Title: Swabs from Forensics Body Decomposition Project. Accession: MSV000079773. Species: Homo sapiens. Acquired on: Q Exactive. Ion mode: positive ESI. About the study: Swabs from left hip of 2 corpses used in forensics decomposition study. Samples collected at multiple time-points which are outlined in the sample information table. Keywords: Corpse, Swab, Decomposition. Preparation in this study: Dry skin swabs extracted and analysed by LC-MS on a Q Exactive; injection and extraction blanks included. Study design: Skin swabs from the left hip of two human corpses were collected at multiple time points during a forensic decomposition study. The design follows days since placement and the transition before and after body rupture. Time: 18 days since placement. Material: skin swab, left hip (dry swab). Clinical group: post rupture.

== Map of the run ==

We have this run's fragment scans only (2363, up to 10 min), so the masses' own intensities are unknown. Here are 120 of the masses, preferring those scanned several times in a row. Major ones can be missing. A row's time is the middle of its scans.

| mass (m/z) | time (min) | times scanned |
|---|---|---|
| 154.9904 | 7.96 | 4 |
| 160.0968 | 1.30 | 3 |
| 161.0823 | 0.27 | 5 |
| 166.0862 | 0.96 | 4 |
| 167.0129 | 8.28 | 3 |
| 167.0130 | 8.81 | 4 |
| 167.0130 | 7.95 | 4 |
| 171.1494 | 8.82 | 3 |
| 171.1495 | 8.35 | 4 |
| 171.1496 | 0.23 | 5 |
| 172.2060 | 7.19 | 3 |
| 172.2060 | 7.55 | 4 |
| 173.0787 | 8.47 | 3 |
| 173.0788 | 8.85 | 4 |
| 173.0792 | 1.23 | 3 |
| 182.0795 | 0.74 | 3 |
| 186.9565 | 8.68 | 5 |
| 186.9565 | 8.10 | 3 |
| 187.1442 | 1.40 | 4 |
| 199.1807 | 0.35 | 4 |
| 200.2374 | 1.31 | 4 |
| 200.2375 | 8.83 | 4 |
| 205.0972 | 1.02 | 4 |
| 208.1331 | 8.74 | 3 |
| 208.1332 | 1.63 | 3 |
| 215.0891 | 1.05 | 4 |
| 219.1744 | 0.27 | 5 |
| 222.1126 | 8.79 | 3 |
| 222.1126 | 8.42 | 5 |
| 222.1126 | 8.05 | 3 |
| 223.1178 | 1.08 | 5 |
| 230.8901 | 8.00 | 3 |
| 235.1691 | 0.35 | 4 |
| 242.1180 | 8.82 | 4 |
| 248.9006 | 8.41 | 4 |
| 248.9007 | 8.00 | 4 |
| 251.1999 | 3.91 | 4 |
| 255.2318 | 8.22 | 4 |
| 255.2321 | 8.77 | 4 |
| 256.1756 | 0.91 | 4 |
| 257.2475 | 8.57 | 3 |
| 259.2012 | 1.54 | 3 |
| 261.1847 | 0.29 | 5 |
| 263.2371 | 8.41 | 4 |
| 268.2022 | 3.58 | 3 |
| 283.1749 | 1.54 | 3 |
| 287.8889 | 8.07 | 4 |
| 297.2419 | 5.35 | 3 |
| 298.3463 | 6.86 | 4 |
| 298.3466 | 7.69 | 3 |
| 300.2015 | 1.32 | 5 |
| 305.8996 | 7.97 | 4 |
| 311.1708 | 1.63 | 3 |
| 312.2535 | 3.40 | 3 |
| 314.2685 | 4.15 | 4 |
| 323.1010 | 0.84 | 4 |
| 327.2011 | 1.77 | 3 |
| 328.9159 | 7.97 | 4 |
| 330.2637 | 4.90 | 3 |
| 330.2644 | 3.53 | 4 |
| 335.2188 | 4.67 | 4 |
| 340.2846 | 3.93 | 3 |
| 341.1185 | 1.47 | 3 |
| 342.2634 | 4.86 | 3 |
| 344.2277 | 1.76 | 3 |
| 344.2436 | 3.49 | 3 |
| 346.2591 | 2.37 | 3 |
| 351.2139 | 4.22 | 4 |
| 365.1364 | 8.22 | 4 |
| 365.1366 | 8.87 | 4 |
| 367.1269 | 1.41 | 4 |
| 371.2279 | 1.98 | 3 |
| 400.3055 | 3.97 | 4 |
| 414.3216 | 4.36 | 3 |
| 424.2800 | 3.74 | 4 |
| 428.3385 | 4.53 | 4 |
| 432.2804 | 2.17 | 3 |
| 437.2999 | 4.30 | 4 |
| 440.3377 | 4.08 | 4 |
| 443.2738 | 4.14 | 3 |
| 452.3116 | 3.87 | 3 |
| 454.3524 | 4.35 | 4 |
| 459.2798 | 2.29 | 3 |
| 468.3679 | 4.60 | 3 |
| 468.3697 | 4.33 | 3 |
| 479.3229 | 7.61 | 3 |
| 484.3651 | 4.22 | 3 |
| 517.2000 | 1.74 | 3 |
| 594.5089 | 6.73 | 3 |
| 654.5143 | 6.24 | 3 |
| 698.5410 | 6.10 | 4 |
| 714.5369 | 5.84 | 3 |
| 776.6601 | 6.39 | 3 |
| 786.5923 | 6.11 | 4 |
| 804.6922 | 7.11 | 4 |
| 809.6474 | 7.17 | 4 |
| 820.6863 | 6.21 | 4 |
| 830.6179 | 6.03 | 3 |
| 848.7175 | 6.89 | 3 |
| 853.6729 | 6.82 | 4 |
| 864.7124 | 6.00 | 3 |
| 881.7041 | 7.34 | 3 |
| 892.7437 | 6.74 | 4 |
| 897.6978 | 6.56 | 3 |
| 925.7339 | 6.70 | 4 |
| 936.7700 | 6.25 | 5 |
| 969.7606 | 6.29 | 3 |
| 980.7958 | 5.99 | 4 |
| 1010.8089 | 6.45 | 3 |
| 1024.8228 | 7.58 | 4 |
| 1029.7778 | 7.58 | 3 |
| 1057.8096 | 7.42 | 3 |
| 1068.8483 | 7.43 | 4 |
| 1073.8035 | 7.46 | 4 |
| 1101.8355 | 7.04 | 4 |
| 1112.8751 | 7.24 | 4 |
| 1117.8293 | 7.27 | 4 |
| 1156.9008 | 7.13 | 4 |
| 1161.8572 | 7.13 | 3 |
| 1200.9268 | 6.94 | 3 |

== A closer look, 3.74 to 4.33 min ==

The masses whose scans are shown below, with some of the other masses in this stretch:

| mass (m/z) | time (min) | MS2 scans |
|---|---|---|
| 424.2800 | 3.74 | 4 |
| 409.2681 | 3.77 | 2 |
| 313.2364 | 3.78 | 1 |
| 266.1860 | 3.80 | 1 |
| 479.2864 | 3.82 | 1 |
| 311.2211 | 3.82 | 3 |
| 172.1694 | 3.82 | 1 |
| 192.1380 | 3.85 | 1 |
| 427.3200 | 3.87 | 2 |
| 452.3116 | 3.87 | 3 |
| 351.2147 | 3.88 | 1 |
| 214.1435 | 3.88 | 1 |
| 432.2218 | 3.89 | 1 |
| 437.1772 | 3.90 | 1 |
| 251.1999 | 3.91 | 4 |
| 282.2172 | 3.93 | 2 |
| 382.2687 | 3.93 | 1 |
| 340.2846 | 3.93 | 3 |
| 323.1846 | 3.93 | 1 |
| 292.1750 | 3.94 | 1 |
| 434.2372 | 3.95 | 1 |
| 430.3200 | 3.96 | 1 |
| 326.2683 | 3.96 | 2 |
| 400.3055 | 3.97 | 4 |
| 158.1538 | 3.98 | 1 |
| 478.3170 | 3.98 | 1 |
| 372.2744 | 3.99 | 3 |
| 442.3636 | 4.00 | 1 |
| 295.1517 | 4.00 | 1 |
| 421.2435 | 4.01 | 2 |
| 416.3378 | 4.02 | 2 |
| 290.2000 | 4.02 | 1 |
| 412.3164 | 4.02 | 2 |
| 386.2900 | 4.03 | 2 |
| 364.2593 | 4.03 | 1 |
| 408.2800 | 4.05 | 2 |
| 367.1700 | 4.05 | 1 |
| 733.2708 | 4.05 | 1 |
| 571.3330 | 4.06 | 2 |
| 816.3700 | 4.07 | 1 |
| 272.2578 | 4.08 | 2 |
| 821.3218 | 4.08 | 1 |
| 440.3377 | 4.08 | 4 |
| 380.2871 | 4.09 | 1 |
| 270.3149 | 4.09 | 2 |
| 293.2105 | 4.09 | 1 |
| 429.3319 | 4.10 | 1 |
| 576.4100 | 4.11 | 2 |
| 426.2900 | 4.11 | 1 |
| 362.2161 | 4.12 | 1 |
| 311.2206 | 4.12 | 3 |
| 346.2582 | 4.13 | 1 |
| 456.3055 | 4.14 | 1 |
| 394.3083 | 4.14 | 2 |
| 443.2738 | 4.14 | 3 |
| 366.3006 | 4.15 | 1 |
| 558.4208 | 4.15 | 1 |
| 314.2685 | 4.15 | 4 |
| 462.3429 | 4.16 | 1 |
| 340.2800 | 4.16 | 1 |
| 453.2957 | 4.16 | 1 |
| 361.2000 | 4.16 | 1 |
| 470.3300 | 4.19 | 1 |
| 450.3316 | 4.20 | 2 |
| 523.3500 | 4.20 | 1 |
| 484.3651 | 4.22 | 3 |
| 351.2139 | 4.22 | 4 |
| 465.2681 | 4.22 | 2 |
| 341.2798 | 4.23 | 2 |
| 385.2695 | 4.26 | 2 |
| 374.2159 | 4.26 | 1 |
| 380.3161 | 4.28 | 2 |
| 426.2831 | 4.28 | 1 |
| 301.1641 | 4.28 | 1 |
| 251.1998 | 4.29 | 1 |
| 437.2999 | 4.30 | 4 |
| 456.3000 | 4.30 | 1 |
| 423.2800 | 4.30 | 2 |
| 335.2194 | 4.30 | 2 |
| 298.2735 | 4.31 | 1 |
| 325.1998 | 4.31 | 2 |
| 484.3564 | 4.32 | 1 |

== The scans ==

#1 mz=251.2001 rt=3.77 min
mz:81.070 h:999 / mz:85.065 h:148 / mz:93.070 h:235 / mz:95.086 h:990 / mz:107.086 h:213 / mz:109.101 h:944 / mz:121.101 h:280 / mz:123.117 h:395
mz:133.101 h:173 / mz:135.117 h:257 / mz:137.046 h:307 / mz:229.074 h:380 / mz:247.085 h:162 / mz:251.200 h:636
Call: Small ions: 135.117 C10H15+, 123.117 C9H15+, 121.101 C9H13+, 109.101 C8H13+, 107.086 C8H11+, 95.086 C7H11+, 93.070 C7H9+, 85.065 C5H9O+, 81.070 C6H9+. No confident formula. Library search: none.

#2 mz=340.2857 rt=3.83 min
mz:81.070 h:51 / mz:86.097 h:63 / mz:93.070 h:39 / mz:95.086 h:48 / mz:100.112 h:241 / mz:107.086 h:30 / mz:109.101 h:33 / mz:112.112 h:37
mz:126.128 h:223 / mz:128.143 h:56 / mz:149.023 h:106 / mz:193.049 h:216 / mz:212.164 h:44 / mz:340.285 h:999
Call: Tentative composition C20H38NO3+. Estimated probability 0.69.
Peaks: 81.070 C6H9+ | 86.097 C5H12N+ | 93.070 C7H9+ | 95.086 C7H11+ | 100.112 C6H14N+ | 107.086 C8H11+ | 109.101 C8H13+ | 112.112 C7H14N+ | 126.128 C8H16N+ | 128.143 C8H18N+ | 212.164 C12H22NO2+ | 340.285 C20H38NO3+ precursor

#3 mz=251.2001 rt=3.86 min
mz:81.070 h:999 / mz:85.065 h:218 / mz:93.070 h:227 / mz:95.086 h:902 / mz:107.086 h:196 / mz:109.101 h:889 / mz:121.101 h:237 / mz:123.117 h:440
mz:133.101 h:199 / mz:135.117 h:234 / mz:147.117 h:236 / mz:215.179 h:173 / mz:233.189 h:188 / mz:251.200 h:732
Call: Ion formula C16H27O2+; adduct and structure open. Estimated probability 1.00. Class: Fatty Acyls.
Peaks: 81.070 C6H9+ | 85.065 C5H9O+ | 93.070 C7H9+ | 95.086 C7H11+ | 107.086 C8H11+ | 109.101 C8H13+ | 121.101 C9H13+ | 123.117 C9H15+ | 135.117 C10H15+ | 147.117 C11H15+ | 215.179 C16H23+ loss of 2 H2O | 233.189 C16H25O+ loss of H2O | 251.200 C16H27O2+ precursor

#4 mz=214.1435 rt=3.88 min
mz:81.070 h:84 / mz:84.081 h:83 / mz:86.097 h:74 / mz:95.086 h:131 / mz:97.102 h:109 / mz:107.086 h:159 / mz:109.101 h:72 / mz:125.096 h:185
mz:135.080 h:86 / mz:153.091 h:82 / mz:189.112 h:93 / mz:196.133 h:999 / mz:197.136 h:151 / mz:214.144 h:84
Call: Ion formula C11H20NO3+; adduct and structure open. Estimated probability 1.00.
Peaks: 81.070 C6H9+ | 84.081 C5H10N+ | 86.097 C5H12N+ | 95.086 C7H11+ | 97.102 C7H13+ | 107.086 C8H11+ | 109.101 C8H13+ | 125.096 C8H13O+ loss of C3H7NO2 | 135.080 C9H11O+ | 153.091 C9H13O2+ loss of C2H7NO | 196.133 C11H18NO2+ loss of H2O | 214.144 C11H20NO3+ precursor

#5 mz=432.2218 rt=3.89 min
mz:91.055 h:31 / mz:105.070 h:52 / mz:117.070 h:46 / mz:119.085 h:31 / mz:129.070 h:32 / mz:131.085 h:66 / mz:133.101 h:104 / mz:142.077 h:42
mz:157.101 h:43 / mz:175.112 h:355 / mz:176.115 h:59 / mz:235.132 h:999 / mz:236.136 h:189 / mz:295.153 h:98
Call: Likely formula C20H30O9 ([M+NH4]+, ion C20H34NO9+). Estimated probability 0.99. Class: Carboxylic acids and derivatives.
Peaks: 105.070 C8H9+ | 117.070 C9H9+ | 131.085 C10H11+ | 157.101 C12H13+ | 175.112 C12H15O+ | 235.132 C14H19O3+ | 295.153 C16H23O5+

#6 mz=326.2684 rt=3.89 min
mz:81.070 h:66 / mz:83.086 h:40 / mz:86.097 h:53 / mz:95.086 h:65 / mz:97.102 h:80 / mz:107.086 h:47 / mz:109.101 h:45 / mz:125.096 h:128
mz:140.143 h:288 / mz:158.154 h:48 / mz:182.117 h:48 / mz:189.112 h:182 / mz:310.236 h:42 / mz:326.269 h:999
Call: Ion formula C19H36NO3+; adduct and structure open. Estimated probability 0.97.
Peaks: 81.070 C6H9+ | 83.086 C6H11+ | 86.097 C5H12N+ | 95.086 C7H11+ | 97.102 C7H13+ | 107.086 C8H11+ | 109.101 C8H13+ | 125.096 C8H13O+ | 140.143 C9H18N+ | 158.154 C9H20NO+ | 182.117 C10H16NO2+ | 326.269 C19H36NO3+ precursor

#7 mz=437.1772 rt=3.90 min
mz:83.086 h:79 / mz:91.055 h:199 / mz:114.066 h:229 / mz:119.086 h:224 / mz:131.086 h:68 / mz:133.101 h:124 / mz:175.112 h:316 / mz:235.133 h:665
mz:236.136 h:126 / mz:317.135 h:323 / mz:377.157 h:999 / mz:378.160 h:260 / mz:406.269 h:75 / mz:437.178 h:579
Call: Comes out with scan 5, and the two masses fit one molecule, C20H30O9, as [M+NH4]+ there and [M+Na]+ here. So this ion is probably C20H30NaO9+.
Peaks: 83.086 C6H11+ | 91.055 C7H7+ | 119.086 C9H11+ | 131.086 C10H11+ | 175.112 C12H15O+ | 235.133 C14H19O3+ | 317.135 C16H22NaO5+ | 377.157 C18H26NaO7+ loss of C2H4O2 | 437.178 C20H30NaO9+ precursor
Structure candidates for C20H30O9 [M+Na]+, most likely first: 11% C=C(CCOC(C)=O)CC1CC(OC(C)=O)C(OC(C)=O)C(CCOC(C)=O)O1 | 9% CC(=O)OC(C)CC(CC(CC1CC2CC(CC(=O)O2)O1)OC(C)=O)OC(C)=O (in silico) | 5% CC(=O)OC(C)CC(CC(CC1CC(OC(C)=O)C=CO1)OC(C)=O)OC(C)=O (in silico) | 4% C=CC(CC(COC(C)=O)OC(C)=O)OC(C=C)CC(COC(C)=O)OC(C)=O | 71% other

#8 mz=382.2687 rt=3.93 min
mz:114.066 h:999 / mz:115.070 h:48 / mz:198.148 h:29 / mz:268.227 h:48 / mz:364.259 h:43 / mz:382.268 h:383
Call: Formula candidates: C20H36N3O4+, score 0.88. Top candidate: [M+H]+ of C20H35N3O4. If C20H36N3O4+: assigned product ions: 364.259 C20H34N3O3+, 268.227 C16H30NO2+, 114.066 C4H8N3O+. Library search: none.

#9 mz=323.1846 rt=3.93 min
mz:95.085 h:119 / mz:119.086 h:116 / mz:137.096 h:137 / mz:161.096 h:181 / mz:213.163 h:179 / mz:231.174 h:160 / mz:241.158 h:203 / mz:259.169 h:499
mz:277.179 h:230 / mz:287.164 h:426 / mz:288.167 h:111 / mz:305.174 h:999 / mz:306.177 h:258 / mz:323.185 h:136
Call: Ion formula C18H27O5+; adduct and structure open. Estimated probability 1.00.
Peaks: 119.086 C9H11+ | 137.096 C9H13O+ | 161.096 C11H13O+ | 213.163 C16H21+ | 231.174 C16H23O+ loss of C2H4O4 | 241.158 C17H21O+ | 259.169 C17H23O2+ loss of CH2O2 + H2O | 277.179 C17H25O3+ loss of CH2O2 | 287.164 C18H23O3+ loss of 2 H2O | 305.174 C18H25O4+ loss of H2O | 323.185 C18H27O5+ precursor

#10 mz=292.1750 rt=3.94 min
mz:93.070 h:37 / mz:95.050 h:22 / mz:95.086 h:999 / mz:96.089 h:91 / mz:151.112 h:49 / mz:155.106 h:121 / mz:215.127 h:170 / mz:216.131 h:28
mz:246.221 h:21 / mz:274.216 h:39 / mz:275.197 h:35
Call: Likely formula C13H22O6 ([M+NH4]+, ion C13H26NO6+). Estimated probability 0.96. Class: Carboxylic acids and derivatives.
Peaks: 95.086 C7H11+ | 151.112 C10H15O+ | 155.106 C9H15O2+ | 215.127 C11H19O4+ loss of C2H7NO2

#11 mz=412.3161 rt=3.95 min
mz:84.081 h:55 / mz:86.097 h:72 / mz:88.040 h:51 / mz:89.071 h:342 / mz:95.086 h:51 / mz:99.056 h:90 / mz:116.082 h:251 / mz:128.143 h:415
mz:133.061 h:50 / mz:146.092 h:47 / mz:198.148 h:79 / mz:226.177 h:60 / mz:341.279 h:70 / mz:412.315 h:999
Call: Tentative composition C22H42N3O4+. Estimated probability 0.53.
Peaks: 84.081 C5H10N+ | 86.097 C5H12N+ | 88.040 C3H6NO2+ | 89.071 C3H9N2O+ | 95.086 C7H11+ | 99.056 C4H7N2O+ | 116.082 C4H10N3O+ | 128.143 C8H18N+ | 133.061 C4H9N2O3+ | 146.092 C5H12N3O2+ | 198.148 C11H20NO2+ | 341.279 C19H37N2O3+ loss of C3H5NO | 412.315 C22H42N3O4+ precursor
Structure candidates for C22H41N3O4 [M+H]+, most likely first: 15% CCCC(CCC)(NC)C(=O)NC(C(=O)N(C)CC=C(C)C(=O)OCC)C(C)C | 7% CCCNC(CC)(CC)C(=O)NC(C(=O)N(C)CC=C(C)C(=O)OCC)C(C)C | 78% other

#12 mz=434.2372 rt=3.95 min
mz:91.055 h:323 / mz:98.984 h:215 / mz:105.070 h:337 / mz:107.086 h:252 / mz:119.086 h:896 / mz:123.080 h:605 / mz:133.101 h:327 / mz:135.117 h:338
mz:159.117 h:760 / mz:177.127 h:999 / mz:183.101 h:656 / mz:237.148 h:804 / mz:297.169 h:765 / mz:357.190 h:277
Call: Likely formula C20H32O9 ([M+NH4]+, ion C20H36NO9+). Estimated probability 0.99. Class: Carboxylic acids and derivatives.
Peaks: 91.055 C7H7+ | 105.070 C8H9+ | 107.086 C8H11+ | 119.086 C9H11+ | 123.080 C8H11O+ | 135.117 C10H15+ | 159.117 C12H15+ | 177.127 C12H17O+ | 183.101 C10H15O3+ | 237.148 C14H21O3+ | 297.169 C16H25O5+ | 357.190 C18H29O7+ loss of C2H7NO2

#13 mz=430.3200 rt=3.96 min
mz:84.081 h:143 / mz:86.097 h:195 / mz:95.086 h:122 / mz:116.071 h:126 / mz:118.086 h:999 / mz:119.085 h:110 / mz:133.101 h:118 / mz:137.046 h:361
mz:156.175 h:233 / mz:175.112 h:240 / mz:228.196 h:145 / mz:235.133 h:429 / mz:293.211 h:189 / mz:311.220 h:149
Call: Small ions: 156.175 C10H22N+, 118.086 C5H12NO2+, 116.071 C5H10NO2+, 95.086 C7H11+, 86.097 C5H12N+, 84.081 C5H10N+. No confident formula. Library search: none.

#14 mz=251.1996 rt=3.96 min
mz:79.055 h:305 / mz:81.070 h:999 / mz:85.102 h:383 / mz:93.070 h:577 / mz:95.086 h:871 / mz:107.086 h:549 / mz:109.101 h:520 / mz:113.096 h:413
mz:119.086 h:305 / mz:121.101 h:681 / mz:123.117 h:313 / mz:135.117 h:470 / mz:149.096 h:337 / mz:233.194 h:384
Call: Small ions: 135.117 C10H15+, 123.117 C9H15+, 121.101 C9H13+, 119.086 C9H11+, 113.096 C7H13O+, 109.101 C8H13+, 107.086 C8H11+, 95.086 C7H11+, 93.070 C7H9+, 85.102 C6H13+, 81.070 C6H9+, 79.055 C6H7+. No confident formula. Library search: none.

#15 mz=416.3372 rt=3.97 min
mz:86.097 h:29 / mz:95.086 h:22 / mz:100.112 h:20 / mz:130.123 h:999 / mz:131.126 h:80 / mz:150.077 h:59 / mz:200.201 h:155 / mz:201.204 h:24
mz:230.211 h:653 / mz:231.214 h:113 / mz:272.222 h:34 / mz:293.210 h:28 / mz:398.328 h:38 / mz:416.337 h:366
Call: Formula candidates: C23H46NO5+, score 0.86. Top candidate: [M+H]+ of C23H45NO5. If C23H46NO5+: fragments: 230.211 C13H28NO2+, 200.201 C12H26NO+, 150.077 C5H12NO4+, 130.123 C7H16NO+. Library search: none.

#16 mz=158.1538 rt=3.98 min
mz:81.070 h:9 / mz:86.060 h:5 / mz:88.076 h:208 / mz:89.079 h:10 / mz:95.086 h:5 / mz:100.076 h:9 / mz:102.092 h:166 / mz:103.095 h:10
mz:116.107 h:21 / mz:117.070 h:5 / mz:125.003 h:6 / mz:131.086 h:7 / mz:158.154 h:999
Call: Likely formula C9H19NO ([M+H]+, ion C9H20NO+). Estimated probability 1.00.
Peaks: 81.070 C6H9+ | 88.076 C4H10NO+ loss of C5H10 | 100.076 C5H10NO+ loss of C4H10 | 102.092 C5H12NO+ loss of C4H8 | 116.107 C6H14NO+ loss of C3H6 | 158.154 C9H20NO+ precursor

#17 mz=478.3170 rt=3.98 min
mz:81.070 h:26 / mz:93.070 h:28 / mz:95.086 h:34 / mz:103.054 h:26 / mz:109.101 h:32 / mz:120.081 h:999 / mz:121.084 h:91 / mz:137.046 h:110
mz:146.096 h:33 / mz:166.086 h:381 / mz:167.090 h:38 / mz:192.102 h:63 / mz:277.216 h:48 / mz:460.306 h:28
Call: Likely formula C27H43NO6 ([M+H]+, ion C27H44NO6+). Estimated probability 0.81.
Peaks: 120.081 C8H10N+ | 166.086 C9H12NO2+ | 192.102 C11H14NO2+ | 277.216 C18H29O2+

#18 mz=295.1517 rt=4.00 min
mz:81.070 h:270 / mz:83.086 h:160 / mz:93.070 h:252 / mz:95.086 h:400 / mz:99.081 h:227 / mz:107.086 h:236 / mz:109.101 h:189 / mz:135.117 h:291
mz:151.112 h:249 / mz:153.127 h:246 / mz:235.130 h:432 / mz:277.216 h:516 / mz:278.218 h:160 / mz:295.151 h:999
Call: Likely formula C14H24O5 ([M+Na]+, ion C14H24NaO5+). A better scan would help confirm this. Estimated probability 0.72.
Peaks: 81.070 C6H9+ | 83.086 C6H11+ | 93.070 C7H9+ | 95.086 C7H11+ | 99.081 C6H11O+ | 107.086 C8H11+ | 109.101 C8H13+ | 135.117 C10H15+ | 151.112 C10H15O+ | 153.127 C10H17O+ | 235.130 C12H20NaO3+ loss of C2H4O2 | 295.151 C14H24NaO5+ precursor

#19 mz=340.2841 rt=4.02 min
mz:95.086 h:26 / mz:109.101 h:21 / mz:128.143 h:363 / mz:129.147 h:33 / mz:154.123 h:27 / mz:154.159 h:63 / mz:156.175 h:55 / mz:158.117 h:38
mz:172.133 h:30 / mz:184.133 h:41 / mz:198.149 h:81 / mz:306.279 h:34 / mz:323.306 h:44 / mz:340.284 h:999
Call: Likely formula C20H37NO3 ([M+H]+, ion C20H38NO3+). Estimated probability 0.78.
Peaks: 95.086 C7H11+ | 109.101 C8H13+ | 128.143 C8H18N+ | 154.123 C9H16NO+ | 154.159 C10H20N+ | 156.175 C10H22N+ | 158.117 C8H16NO2+ | 172.133 C9H18NO2+ | 184.133 C10H18NO2+ | 198.149 C11H20NO2+ | 340.284 C20H38NO3+ precursor

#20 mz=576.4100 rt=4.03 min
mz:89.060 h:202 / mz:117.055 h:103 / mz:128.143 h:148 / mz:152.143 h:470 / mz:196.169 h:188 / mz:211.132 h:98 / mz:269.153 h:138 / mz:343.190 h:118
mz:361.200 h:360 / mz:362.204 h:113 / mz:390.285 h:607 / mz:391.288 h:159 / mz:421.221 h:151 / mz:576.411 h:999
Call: Small ions: 152.143 C10H18N+, 128.143 C8H18N+, 117.055 C5H9O3+, 89.060 C4H9O2+. No confident formula. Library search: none.

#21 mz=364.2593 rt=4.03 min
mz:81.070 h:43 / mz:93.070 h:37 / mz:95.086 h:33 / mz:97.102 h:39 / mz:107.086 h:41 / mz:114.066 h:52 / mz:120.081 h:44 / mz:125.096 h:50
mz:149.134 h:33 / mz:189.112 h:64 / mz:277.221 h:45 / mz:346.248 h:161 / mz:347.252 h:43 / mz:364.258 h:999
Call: Ion C20H34N3O3+; neutral C20H33N3O3, RDBE 6; structure open.
Peaks: 81.070 C6H9+ | 93.070 C7H9+ | 95.086 C7H11+ | 97.102 C7H13+ | 107.086 C8H11+ | 114.066 C4H8N3O+ | 120.081 C8H10N+ | 125.096 C8H13O+ | 346.248 C20H32N3O2+ loss of H2O | 364.258 C20H34N3O3+ precursor

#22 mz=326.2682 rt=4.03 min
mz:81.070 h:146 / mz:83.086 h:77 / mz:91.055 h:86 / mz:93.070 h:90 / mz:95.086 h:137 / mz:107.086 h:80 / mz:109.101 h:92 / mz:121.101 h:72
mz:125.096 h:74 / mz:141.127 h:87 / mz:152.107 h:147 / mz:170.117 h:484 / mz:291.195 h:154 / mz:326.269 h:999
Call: Ion formula C19H36NO3+; adduct and structure open. Estimated probability 0.99.
Peaks: 81.070 C6H9+ | 83.086 C6H11+ | 91.055 C7H7+ | 93.070 C7H9+ | 95.086 C7H11+ | 107.086 C8H11+ | 109.101 C8H13+ | 121.101 C9H13+ | 125.096 C8H13O+ | 141.127 C9H17O+ | 152.107 C9H14NO+ | 170.117 C9H16NO2+ | 326.269 C19H36NO3+ precursor

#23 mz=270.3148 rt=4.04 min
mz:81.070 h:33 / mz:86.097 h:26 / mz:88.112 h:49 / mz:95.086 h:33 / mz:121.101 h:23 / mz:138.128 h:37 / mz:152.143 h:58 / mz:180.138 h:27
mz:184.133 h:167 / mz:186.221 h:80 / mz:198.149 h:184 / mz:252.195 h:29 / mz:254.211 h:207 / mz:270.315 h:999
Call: Tentative composition C18H40N+.

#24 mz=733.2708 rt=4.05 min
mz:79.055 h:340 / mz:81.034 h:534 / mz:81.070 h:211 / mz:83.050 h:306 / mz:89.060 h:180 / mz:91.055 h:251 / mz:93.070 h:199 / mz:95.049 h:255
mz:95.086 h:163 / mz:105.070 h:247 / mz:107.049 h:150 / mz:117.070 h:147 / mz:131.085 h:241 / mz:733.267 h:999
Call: Formula candidates: C24H49N2O23+, score 0.66; C36H45O16+, score 0.29. If C24H49N2O23+: fragments: 131.085 C10H11+, 117.070 C9H9+, 107.049 C7H7O+, 105.070 C8H9+, 95.086 C7H11+, 95.049 C6H7O+, 93.070 C7H9+, 91.055 C7H7+, 89.060 C4H9O2+, 83.050 C5H7O+, 81.070 C6H9+, 81.034 C5H5O+, 79.055 C6H7+. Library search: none.

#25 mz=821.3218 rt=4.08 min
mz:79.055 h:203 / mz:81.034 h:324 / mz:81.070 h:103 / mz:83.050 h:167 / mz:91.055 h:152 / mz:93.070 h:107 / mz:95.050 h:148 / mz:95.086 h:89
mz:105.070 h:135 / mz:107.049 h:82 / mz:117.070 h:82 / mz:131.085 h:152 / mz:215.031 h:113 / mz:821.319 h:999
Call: Tentative composition C38H54NaO18+. Another ion of the same compound would help confirm this. Estimated probability 0.66.
Peaks: 79.055 C6H7+ | 81.034 C5H5O+ | 81.070 C6H9+ | 83.050 C5H7O+ | 91.055 C7H7+ | 93.070 C7H9+ | 95.050 C6H7O+ | 95.086 C7H11+ | 105.070 C8H9+ | 107.049 C7H7O+ | 117.070 C9H9+ | 131.085 C10H11+ | 215.031 C10H8NaO4+ | 821.319 C38H54NaO18+ precursor

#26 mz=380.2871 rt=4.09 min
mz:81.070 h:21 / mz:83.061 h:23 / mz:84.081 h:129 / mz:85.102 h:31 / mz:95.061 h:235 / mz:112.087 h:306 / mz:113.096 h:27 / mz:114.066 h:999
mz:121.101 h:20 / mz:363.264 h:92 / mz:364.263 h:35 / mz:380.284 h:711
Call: Formula candidates: C16H38N5O5+, score 0.54. Top candidate: [M+H]+ of C16H37N5O5. If C16H38N5O5+: fragments: 114.066 C4H8N3O+, 112.087 C5H10N3+, 95.061 C5H7N2+, 84.081 C5H10N+. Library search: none.

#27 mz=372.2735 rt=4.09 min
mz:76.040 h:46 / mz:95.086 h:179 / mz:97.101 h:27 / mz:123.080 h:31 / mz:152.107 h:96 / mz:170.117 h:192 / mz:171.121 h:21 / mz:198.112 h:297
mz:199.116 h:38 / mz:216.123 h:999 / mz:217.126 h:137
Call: Tentative composition C20H38NO5+. Estimated probability 0.59.
Peaks: 76.040 C2H6NO2+ | 95.086 C7H11+ | 152.107 C9H14NO+ | 170.117 C9H16NO2+ | 198.112 C10H16NO3+ | 216.123 C10H18NO4+

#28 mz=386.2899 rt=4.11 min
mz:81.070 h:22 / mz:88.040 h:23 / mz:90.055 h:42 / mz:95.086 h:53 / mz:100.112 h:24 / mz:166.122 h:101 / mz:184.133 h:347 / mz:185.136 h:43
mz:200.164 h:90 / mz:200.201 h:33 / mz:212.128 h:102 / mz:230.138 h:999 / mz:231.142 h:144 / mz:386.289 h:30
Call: Tentative composition C21H40NO5+. Estimated probability 0.65.
Peaks: 90.055 C3H8NO2+ | 95.086 C7H11+ | 166.122 C10H16NO+ | 184.133 C10H18NO2+ | 200.164 C11H22NO2+ | 212.128 C11H18NO3+ | 230.138 C11H20NO4+ | 386.289 C21H40NO5+ precursor

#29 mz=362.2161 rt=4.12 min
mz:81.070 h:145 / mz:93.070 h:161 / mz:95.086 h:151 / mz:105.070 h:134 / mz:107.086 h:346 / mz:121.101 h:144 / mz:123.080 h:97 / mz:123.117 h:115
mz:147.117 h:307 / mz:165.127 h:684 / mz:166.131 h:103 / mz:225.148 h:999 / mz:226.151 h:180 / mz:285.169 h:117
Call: Likely formula C17H28O7 ([M+NH4]+, ion C17H32NO7+). Estimated probability 0.98. Class: Carboxylic acids and derivatives.
Peaks: 81.070 C6H9+ | 93.070 C7H9+ | 95.086 C7H11+ | 105.070 C8H9+ | 107.086 C8H11+ | 121.101 C9H13+ | 123.080 C8H11O+ | 123.117 C9H15+ | 147.117 C11H15+ | 165.127 C11H17O+ | 225.148 C13H21O3+ | 285.169 C15H25O5+ loss of C2H7NO2

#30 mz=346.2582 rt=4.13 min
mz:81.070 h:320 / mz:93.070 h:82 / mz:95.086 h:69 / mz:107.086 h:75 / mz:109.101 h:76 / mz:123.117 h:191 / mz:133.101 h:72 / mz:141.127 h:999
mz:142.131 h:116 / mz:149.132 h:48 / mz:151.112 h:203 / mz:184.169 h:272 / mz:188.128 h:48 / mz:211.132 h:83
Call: Ion formula C18H36NO5+; adduct and structure open. Estimated probability 0.95.
Peaks: 81.070 C6H9+ | 93.070 C7H9+ | 95.086 C7H11+ | 107.086 C8H11+ | 109.101 C8H13+ | 123.117 C9H15+ | 141.127 C9H17O+ | 149.132 C11H17+ | 151.112 C10H15O+ | 184.169 C11H22NO+ | 188.128 C9H18NO3+

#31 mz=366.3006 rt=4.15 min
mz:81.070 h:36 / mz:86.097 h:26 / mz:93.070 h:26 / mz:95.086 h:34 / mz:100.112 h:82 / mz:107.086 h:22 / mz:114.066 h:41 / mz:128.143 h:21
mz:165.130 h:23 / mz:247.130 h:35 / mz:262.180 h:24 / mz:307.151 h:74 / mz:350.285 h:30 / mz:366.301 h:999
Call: Small ions: 128.143 C8H18N+, 114.066 C4H8N3O+, 107.086 C8H11+, 100.112 C6H14N+, 95.086 C7H11+, 93.070 C7H9+, 86.097 C5H12N+, 81.070 C6H9+. No confident formula. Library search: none.

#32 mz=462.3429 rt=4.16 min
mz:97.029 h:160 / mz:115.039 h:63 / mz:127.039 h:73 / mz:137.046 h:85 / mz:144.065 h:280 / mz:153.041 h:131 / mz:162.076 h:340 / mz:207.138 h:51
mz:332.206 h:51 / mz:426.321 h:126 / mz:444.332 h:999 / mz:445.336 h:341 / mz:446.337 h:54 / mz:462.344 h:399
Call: Likely formula C24H47NO7 ([M+H]+, ion C24H48NO7+). Estimated probability 0.97.
Peaks: 97.029 C5H5O2+ | 115.039 C5H7O3+ | 127.039 C6H7O3+ | 144.065 C6H10NO3+ | 153.041 C4H9O6+ | 162.076 C6H12NO4+ | 207.138 C13H19O2+ | 332.206 C16H30NO6+ | 426.321 C24H44NO5+ loss of 2 H2O | 444.332 C24H46NO6+ loss of H2O | 462.344 C24H48NO7+ precursor

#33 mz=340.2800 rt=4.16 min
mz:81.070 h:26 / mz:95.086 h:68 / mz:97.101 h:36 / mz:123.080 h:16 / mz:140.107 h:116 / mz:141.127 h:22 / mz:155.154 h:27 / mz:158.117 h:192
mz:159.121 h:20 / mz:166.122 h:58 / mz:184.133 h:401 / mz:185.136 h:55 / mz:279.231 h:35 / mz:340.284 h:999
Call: Small ions: 97.101 C7H13+, 95.086 C7H11+, 81.070 C6H9+. No confident formula. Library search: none.

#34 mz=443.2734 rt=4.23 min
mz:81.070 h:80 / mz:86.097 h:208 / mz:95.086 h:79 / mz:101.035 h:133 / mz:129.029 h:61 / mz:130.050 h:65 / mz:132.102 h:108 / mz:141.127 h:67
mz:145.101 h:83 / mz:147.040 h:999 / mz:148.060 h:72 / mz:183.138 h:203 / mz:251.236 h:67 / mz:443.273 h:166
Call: Small ions: 145.101 C11H13+, 130.050 C5H8NO3+, 101.035 C3H5N2O2+, 95.086 C7H11+, 86.097 C5H12N+, 81.070 C6H9+. No confident formula. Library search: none.

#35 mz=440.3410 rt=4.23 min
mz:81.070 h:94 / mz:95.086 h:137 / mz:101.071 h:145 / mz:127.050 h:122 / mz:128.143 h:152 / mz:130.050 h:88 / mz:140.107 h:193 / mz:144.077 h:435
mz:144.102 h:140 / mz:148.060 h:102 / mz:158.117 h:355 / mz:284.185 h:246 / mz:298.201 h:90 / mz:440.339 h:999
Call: Small ions: 144.077 C5H10N3O2+, 130.050 C5H8NO3+, 128.143 C8H18N+, 127.050 C5H7N2O2+, 101.071 C4H9N2O+, 95.086 C7H11+, 81.070 C6H9+. No confident formula. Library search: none.

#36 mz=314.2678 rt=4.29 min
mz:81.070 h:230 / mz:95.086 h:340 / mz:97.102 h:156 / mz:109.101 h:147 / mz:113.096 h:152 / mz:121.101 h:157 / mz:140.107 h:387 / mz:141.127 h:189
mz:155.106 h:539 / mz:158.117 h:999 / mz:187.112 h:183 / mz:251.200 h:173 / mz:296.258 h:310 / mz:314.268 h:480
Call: Likely formula C18H35NO3 ([M+H]+, ion C18H36NO3+). Estimated probability 0.74.
Peaks: 81.070 C6H9+ | 95.086 C7H11+ | 97.102 C7H13+ | 109.101 C8H13+ | 113.096 C7H13O+ | 121.101 C9H13+ | 140.107 C8H14NO+ | 141.127 C9H17O+ | 155.106 C9H15O2+ | 158.117 C8H16NO2+ | 251.200 C16H27O2+ | 296.258 C18H34NO2+ loss of H2O | 314.268 C18H36NO3+ precursor

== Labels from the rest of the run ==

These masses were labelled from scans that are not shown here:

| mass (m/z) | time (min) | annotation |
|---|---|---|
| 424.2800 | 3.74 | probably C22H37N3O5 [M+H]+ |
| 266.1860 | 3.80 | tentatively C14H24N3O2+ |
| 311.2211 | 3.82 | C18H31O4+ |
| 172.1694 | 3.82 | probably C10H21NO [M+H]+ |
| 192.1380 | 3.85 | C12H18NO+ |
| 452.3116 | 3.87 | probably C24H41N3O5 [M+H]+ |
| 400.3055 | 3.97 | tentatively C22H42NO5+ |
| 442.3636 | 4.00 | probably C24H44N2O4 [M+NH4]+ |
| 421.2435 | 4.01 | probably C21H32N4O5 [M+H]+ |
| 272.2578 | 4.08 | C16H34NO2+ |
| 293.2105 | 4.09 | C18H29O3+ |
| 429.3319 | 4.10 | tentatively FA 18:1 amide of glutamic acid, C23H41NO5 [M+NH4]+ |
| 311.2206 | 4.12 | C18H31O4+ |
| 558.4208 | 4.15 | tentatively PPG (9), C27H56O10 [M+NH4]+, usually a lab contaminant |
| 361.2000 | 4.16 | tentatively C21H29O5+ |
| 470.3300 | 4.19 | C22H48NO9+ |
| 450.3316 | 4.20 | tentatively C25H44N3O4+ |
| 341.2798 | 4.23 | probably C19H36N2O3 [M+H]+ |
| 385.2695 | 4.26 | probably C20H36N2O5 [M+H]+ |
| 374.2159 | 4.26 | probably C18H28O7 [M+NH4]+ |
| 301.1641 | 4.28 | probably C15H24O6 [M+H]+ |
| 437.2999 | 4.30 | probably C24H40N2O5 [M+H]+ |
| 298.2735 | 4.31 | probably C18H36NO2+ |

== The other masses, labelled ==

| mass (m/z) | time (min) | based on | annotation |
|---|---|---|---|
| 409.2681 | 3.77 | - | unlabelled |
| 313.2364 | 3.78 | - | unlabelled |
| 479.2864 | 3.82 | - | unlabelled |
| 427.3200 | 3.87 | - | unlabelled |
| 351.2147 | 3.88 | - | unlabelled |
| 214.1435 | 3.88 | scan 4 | C11H20NO3+ |
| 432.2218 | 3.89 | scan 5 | probably C20H30O9 [M+NH4]+ |
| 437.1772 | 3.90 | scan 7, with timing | probably [M+Na]+ of the molecule that gives 432.2218 (C20H30O9) |
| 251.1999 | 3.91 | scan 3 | C16H27O2+ |
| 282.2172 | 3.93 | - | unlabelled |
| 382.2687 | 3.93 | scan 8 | unlabelled |
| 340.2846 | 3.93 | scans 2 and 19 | probably C20H37NO3 [M+H]+ |
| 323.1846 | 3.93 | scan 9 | C18H27O5+ |
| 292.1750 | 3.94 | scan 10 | probably C13H22O6 [M+NH4]+ |
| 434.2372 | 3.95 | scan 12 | probably C20H32O9 [M+NH4]+ |
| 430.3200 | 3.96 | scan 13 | unlabelled |
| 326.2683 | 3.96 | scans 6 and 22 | C19H36NO3+ |
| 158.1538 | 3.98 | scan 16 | probably C9H19NO [M+H]+ |
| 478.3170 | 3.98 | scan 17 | probably C27H43NO6 [M+H]+ |
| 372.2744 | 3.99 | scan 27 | tentatively C20H38NO5+ |
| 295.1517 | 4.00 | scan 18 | probably C14H24O5 [M+Na]+ |
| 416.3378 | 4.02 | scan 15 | unlabelled |
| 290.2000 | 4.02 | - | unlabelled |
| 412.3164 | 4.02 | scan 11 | tentatively C22H42N3O4+ |
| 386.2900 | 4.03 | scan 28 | tentatively C21H40NO5+ |
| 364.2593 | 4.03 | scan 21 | C20H34N3O3+ |
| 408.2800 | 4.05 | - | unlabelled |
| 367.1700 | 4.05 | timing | probably [M+Na]+ of the molecule that gives 362.2161 (C17H28O7) |
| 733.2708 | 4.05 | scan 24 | unlabelled |
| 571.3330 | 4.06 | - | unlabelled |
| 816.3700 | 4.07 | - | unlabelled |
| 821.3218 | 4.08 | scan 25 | tentatively C38H54NaO18+ |
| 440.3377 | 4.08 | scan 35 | unlabelled |
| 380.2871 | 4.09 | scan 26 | unlabelled |
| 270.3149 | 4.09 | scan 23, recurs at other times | tentatively C18H40N+ (perhaps background, or a peak's tail) |
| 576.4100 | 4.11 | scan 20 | unlabelled |
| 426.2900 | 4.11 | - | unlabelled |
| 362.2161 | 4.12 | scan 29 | probably C17H28O7 [M+NH4]+ |
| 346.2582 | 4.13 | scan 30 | C18H36NO5+ |
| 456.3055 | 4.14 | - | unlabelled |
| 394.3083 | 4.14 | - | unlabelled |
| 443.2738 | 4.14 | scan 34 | unlabelled |
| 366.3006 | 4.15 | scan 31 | unlabelled |
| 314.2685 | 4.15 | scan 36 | probably C18H35NO3 [M+H]+ |
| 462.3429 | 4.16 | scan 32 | probably C24H47NO7 [M+H]+ |
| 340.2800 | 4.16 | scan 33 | unlabelled |
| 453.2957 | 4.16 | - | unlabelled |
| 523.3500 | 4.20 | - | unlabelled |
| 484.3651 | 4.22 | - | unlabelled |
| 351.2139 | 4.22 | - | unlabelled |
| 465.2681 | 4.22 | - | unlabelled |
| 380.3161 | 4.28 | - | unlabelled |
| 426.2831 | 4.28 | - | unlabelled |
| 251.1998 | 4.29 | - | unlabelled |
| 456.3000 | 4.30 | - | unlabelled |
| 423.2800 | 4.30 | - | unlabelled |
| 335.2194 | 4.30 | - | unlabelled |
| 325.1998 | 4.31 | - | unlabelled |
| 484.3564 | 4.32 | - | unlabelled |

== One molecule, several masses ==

- At 3.89 min, 2 masses probably come from one molecule, C20H30O9: 432.2218 [M+NH4]+ and 437.1772 [M+Na]+.
- At 4.12 min, 2 masses probably come from one molecule, C17H28O7: 362.2161 [M+NH4]+ and 367.1700 [M+Na]+.